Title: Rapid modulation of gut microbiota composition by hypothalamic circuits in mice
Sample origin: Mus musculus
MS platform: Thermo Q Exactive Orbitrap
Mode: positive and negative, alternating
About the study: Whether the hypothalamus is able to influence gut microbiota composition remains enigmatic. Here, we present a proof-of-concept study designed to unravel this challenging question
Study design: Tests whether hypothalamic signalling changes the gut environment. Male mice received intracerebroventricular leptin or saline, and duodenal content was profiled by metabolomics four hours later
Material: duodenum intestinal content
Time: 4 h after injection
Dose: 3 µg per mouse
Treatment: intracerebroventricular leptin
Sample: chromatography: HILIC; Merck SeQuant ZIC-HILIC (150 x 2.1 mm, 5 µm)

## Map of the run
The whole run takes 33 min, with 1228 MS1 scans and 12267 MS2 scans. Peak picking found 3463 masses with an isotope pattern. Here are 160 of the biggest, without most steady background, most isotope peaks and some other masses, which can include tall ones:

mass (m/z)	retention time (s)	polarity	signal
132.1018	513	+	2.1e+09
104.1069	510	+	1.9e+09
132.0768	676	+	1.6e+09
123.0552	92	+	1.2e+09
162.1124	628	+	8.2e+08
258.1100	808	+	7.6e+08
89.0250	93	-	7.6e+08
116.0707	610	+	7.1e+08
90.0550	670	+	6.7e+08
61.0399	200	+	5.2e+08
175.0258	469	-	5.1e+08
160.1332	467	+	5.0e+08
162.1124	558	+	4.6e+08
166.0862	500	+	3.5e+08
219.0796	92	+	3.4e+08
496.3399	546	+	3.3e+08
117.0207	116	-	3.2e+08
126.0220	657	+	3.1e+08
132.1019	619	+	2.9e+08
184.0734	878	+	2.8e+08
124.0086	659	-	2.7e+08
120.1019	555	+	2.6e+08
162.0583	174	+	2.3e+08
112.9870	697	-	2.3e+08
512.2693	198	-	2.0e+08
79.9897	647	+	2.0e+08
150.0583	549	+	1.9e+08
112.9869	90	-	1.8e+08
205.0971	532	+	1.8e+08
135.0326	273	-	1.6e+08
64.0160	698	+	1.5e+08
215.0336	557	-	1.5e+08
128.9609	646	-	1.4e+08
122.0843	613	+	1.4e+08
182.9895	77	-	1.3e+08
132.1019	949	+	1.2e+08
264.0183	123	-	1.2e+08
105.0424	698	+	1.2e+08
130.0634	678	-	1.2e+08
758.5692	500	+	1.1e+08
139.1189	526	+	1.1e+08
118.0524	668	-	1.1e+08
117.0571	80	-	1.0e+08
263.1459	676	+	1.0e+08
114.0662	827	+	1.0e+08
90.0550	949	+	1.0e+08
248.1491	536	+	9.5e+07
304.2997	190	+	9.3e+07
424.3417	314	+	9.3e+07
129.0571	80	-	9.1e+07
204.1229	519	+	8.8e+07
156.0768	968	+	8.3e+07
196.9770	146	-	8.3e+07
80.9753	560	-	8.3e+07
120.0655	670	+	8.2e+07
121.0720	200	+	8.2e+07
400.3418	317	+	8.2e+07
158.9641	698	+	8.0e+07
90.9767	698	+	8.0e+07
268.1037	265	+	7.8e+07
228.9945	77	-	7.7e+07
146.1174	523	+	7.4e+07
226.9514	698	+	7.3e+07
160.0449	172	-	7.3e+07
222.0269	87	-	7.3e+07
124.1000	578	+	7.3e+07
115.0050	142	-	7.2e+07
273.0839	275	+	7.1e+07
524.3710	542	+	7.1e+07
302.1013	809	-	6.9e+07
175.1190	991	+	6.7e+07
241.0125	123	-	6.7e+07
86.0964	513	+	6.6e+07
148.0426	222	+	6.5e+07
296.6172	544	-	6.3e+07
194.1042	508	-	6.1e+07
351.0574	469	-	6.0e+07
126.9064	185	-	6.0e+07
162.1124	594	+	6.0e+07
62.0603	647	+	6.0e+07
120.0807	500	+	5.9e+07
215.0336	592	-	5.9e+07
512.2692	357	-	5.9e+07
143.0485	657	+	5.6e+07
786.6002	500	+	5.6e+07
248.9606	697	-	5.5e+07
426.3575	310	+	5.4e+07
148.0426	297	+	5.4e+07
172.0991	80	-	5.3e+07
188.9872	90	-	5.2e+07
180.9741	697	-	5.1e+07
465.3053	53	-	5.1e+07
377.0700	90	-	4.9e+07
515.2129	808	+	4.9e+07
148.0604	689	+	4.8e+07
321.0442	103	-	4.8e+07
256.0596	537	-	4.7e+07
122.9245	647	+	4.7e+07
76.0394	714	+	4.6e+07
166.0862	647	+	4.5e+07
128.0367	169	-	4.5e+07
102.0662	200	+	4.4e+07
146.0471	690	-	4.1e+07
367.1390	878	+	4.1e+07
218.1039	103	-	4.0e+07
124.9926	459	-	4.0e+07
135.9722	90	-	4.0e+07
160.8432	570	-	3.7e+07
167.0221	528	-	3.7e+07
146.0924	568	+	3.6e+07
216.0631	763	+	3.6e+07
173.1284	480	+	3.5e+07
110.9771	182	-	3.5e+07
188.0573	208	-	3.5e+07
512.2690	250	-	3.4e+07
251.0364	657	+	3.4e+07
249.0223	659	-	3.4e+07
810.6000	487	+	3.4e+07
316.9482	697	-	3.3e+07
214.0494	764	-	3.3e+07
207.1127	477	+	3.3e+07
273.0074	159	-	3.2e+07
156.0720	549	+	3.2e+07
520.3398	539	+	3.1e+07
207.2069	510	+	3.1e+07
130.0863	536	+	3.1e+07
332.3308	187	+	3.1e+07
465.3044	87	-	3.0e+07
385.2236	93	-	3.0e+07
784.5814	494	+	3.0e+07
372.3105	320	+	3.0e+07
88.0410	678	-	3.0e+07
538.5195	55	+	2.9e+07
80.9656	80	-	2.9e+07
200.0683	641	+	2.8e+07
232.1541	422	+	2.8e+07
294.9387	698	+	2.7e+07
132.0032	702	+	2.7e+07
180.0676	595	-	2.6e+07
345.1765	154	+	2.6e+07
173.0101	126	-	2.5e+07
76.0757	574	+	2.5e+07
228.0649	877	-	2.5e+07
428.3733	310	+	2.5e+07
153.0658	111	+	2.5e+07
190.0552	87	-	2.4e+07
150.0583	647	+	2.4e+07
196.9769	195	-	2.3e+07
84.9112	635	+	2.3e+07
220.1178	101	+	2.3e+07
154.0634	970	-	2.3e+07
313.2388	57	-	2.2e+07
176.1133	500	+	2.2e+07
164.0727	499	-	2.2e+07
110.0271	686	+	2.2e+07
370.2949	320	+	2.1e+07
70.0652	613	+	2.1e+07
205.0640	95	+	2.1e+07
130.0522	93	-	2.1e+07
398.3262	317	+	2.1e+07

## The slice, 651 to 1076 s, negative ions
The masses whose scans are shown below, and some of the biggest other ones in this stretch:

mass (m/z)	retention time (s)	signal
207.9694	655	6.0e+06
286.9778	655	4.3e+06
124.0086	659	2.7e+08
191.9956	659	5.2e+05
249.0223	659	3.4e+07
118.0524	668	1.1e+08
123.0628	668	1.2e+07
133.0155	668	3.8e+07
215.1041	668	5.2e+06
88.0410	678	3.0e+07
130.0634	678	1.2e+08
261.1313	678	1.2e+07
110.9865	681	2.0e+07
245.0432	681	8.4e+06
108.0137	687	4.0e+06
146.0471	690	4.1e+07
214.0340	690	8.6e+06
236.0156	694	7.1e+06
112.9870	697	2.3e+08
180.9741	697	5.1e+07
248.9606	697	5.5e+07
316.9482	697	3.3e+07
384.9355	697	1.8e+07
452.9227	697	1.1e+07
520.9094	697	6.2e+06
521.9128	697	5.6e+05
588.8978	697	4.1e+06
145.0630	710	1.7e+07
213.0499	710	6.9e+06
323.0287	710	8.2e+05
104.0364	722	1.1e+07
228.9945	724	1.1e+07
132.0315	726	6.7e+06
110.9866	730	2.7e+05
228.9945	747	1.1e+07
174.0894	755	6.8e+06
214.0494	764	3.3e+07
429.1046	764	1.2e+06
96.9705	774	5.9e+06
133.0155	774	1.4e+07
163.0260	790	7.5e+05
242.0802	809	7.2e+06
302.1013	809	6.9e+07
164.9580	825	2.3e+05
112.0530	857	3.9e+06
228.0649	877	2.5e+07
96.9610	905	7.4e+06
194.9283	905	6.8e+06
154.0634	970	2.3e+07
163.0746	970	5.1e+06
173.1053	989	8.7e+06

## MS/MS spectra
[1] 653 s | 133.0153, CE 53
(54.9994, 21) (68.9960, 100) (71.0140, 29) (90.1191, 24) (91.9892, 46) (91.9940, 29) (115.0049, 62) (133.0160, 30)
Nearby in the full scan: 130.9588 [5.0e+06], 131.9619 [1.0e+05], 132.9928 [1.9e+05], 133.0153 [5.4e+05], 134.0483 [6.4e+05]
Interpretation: Tentative composition C5HN4O-. This scan alone may not settle the call. Much of the strong signal is not assigned to this ion.

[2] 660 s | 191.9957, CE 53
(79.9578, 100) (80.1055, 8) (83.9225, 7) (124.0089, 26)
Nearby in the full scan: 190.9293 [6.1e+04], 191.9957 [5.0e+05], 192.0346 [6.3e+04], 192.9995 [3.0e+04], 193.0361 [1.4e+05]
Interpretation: Reads as inorganic or metal-containing ion.

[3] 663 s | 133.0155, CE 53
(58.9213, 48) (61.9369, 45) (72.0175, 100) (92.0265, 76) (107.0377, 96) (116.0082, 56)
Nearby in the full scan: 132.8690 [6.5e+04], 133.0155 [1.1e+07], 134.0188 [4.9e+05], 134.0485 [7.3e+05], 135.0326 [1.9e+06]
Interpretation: Tentative composition C5HN4O-. This scan alone may not settle the call. Much of the strong signal is not assigned to this ion.

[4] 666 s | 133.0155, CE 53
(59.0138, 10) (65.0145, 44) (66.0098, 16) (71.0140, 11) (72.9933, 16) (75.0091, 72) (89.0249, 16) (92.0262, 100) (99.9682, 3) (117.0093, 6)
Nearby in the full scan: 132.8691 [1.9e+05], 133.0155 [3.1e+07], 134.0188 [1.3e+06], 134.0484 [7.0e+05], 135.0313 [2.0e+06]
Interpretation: Composition C4H5O5-; not identified further. Much of the strong signal is not assigned to this ion.

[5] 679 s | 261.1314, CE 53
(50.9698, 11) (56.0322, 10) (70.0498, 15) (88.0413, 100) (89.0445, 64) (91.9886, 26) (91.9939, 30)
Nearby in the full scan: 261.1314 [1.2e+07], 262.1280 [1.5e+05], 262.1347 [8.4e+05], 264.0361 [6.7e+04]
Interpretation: Tentative composition C8H17N6O4-. This scan alone may not settle the call. Much of the strong signal is not assigned to this ion.

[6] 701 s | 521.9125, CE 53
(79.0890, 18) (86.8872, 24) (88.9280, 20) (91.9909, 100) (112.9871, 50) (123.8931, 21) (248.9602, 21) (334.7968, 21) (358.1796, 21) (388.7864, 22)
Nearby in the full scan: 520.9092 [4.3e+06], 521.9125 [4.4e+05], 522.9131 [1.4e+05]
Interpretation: Reads as inorganic or metal-containing ion.

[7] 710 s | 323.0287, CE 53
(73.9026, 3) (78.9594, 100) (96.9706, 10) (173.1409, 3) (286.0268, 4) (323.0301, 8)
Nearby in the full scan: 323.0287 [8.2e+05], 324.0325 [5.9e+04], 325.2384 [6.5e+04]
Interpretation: [M-H]- of C9H13N2O9P; a weak lead is Uridine monophosphate, O=c1nc(O)ccn1C1OC(COP(=O)(O)O)C(O)C1O or something close to it.
Ranked candidates for C9H13N2O9P [M-H]-: Uridine monophosphate, O=c1nc(O)ccn1C1OC(COP(=O)(O)O)C(O)C1O (49%); pseudouridine 5'-phosphate, O=c1[nH]cc(C2OC(COP(=O)(O)O)C(O)C2O)c(=O)[nH]1 (4%); something else (47%)
Peaks: 78.9594 = O3P-; 96.9706 = H2O4P-; 323.0301 = C9H12N2O9P- precursor

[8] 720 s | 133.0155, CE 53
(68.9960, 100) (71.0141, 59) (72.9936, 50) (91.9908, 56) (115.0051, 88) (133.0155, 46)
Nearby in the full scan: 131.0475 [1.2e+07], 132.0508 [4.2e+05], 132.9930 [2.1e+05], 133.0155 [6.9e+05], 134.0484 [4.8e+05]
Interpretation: Tentative composition C5HN4O-. This scan alone may not settle the call. Much of the strong signal is not assigned to this ion.

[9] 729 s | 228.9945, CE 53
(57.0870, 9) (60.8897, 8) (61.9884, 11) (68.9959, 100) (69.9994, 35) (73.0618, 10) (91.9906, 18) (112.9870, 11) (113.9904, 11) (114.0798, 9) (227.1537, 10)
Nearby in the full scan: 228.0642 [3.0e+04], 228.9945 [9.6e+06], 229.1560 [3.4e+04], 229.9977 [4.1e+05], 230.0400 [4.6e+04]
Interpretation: Tentative composition C4H3F6O4-. This scan alone may not settle the call.
Peaks: 68.9959 = CF3-

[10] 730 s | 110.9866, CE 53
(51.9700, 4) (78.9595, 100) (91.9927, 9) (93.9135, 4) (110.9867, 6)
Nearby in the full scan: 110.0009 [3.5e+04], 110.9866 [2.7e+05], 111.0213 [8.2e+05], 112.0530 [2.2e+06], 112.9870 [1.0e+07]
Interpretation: Reads as inorganic or metal-containing ion. The spectrum may be mixed.

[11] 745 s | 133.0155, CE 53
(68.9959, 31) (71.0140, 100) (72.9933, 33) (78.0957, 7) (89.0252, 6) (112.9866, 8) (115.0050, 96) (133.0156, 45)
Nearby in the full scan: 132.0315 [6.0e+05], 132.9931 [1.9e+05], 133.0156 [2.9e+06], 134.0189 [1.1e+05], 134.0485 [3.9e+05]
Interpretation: Tentative composition C5HN4O-. This scan alone may not settle the call. Much of the strong signal is not assigned to this ion.

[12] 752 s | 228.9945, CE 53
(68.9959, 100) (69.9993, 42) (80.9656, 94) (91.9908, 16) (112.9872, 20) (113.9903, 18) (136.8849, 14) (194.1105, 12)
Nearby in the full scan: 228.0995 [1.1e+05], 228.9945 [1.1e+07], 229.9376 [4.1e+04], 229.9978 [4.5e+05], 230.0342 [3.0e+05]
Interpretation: Tentative composition C4H3F6O4-. This scan alone may not settle the call. Much of the strong signal is not assigned to this ion.

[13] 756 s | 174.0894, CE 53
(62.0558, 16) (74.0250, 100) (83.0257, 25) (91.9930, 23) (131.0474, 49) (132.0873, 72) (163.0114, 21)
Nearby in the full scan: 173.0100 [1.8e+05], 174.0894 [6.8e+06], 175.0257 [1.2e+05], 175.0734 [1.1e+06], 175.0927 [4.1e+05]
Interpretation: Precursor loses C3H9NO2 to 83.0257. Small ions: 74.0250 C2H4NO2-. Often a marker: 74.0250 (glycinate); isomers are possible. Formula: undetermined. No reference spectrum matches.

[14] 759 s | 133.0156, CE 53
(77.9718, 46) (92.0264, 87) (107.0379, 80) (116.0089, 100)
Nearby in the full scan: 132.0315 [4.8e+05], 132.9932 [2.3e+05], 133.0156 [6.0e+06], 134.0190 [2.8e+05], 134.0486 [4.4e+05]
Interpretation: Tentative composition C5HN4O-. This scan alone may not settle the call. Much of the strong signal is not assigned to this ion.

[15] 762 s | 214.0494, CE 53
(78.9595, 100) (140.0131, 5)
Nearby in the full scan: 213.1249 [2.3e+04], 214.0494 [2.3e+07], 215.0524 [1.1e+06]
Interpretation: [M-H]- of C5H14NO6P, probably glycerol-3-phosphoethanolamine, NCCOP(=O)(O)OCC(O)CO.
Ranked candidates for C5H14NO6P [M-H]-: glycerol-3-phosphoethanolamine, NCCOP(=O)(O)OCC(O)CO (76%); NCCOP(=O)(O)OC(CO)CO (in silico) (3%); something else (21%)
Peaks: 78.9595 = O3P- metaphosphate

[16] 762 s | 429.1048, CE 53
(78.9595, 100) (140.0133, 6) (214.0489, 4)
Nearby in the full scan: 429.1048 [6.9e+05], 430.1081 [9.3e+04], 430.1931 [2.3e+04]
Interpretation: Appears at about the same time as scan 15, and together they fit one molecule, C5H14NO6P, as [M-H]- there and [2M-H]- here. The ion is then C10H27N2O12P2-.
Peaks: 78.9595 = O3P-; 214.0489 = C5H13NO6P-

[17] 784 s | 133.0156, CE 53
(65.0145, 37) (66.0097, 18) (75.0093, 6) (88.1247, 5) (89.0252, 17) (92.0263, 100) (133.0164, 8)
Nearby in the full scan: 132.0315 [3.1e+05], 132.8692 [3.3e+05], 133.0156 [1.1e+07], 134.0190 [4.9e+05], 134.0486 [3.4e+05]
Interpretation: Tentative composition C5HN4O-. Much of the strong signal is not assigned to this ion.

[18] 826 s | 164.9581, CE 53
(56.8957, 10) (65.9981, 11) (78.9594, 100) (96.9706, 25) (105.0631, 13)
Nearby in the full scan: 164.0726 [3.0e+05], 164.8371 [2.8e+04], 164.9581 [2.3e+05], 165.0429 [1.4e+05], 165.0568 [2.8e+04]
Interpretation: Reads as inorganic or metal-containing ion.

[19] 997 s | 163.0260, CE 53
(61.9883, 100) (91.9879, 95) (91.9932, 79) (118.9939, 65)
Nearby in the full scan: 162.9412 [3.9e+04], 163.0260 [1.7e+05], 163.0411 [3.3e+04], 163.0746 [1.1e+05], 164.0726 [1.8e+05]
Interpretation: Tentative composition C6H3N4O2-. Much of the strong signal is not assigned to this ion. The spectrum may be mixed.

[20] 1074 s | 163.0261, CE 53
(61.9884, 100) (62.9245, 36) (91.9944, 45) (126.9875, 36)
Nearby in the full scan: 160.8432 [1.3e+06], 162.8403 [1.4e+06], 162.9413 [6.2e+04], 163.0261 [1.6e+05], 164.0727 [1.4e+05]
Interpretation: Tentative composition C6H3N4O2-. The spectrum may be mixed.

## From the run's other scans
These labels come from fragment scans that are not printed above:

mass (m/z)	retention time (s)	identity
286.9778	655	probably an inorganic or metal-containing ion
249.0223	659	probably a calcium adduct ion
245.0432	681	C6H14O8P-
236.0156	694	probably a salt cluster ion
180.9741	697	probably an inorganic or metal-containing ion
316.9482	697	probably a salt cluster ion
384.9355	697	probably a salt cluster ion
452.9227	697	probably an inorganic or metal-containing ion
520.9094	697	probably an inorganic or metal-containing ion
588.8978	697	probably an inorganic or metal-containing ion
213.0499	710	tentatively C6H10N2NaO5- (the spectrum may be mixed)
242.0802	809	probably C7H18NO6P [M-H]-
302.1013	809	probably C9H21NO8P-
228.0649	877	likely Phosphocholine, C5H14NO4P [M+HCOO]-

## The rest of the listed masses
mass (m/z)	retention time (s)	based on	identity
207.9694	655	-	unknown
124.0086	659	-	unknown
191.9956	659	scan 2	probably an inorganic or metal-containing ion
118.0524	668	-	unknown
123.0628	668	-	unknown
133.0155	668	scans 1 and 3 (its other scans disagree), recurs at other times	tentatively C5HN4O- (the spectrum may be mixed) (perhaps background, or a peak's tail)
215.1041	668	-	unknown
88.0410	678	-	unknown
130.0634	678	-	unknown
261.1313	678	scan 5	tentatively C8H17N6O4- (the spectrum may be mixed)
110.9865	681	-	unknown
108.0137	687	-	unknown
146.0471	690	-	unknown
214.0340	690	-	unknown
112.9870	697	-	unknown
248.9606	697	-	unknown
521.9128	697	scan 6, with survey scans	probably an isotope peak of 520.9094
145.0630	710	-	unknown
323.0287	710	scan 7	tentatively Uridine monophosphate or an isomer, C9H13N2O9P [M-H]-
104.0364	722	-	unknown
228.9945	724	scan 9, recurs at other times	tentatively C4H3F6O4- (perhaps background, or a peak's tail)
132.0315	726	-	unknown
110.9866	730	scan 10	probably an inorganic or metal-containing ion
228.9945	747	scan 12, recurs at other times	tentatively C4H3F6O4- (the spectrum may be mixed) (perhaps background, or a peak's tail)
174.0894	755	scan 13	unknown
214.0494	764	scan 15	likely glycerol-3-phosphoethanolamine, C5H14NO6P [M-H]-
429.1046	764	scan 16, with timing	probably [2M-H]- of the molecule that gives 214.0494 (likely glycerol-3-phosphoethanolamine)
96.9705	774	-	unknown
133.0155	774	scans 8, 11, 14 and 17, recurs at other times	tentatively C5HN4O- (the spectrum may be mixed) (perhaps background, or a peak's tail)
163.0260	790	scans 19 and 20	tentatively C6H3N4O2- (the spectrum may be mixed)
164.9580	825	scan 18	probably an inorganic or metal-containing ion
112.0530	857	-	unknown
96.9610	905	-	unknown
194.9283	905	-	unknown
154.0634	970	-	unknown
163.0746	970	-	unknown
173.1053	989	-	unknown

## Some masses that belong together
- At 764 s, 2 masses probably come from one molecule, likely glycerol-3-phosphoethanolamine (C5H14NO6P): 214.0494 [M-H]- and 429.1046 [2M-H]-.